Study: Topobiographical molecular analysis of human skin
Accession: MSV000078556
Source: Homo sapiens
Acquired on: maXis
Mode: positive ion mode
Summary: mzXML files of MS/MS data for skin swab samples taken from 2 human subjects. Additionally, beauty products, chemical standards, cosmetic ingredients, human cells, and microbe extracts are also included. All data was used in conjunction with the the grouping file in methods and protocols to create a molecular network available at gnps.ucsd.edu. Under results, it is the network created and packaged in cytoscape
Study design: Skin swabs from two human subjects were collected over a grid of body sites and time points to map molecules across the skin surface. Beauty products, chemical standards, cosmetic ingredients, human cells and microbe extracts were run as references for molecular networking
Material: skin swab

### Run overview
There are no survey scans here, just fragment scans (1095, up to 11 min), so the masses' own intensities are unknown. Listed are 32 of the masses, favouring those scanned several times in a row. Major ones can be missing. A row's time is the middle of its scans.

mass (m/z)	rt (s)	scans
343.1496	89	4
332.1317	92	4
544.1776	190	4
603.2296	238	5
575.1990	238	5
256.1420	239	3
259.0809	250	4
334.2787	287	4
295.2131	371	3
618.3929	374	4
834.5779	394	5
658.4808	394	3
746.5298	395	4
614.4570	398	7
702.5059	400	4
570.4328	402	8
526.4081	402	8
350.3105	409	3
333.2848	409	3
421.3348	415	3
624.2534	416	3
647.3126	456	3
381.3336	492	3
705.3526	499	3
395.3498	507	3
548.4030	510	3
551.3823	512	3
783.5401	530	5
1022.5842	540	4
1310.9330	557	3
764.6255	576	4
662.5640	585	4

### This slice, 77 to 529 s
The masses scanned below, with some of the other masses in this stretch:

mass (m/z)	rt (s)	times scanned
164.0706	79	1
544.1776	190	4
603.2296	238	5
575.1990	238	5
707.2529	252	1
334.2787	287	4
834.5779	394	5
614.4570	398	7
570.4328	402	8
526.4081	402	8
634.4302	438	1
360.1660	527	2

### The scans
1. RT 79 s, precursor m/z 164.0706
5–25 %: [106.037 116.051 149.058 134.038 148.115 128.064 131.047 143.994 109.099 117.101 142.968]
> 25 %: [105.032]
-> Tentative composition C9H10NO2+. (p = 0.64).
Assigned peaks:
m/z 105.032 C7H5O+ loss of C2H5NO
m/z 116.051 C8H6N+ loss of CH4O2

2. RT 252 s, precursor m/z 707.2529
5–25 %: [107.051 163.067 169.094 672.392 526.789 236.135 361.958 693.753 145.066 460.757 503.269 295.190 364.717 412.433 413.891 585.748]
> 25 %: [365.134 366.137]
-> Tentative composition C32H44NaO16+. (p = 0.58).
Assigned peaks:
m/z 145.066 C10H9O+

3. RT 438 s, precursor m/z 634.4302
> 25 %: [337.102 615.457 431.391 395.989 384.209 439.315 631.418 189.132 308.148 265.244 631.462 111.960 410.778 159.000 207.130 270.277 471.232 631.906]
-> Tentative composition C36H60NO8+.

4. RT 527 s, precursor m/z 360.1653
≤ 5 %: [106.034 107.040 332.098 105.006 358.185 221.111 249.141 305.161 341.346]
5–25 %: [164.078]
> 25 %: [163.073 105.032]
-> Tentative composition C16H26NO8+. Another ion of the same compound would help confirm this. (p = 0.52).
Assigned peaks:
m/z 105.032 C7H5O+
m/z 163.073 C10H11O2+ loss of C6H15NO6

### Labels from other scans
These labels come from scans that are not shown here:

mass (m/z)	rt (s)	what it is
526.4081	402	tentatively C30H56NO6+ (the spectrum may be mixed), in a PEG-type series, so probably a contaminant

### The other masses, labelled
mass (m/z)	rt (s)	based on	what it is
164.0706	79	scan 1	tentatively C9H10NO2+
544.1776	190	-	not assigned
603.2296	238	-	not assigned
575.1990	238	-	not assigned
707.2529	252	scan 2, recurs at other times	tentatively C32H44NaO16+ (perhaps background, or a peak's tail)
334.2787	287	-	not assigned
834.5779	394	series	likely a PEG-type polymer or detergent, one of a series 44.026 Da apart in neutral mass
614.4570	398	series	likely a PEG-type polymer or detergent, one of a series 44.026 Da apart in neutral mass
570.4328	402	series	likely a PEG-type polymer or detergent, one of a series 44.026 Da apart in neutral mass
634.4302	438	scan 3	tentatively C36H60NO8+
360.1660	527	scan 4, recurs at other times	tentatively C16H26NO8+ (perhaps background, or a peak's tail)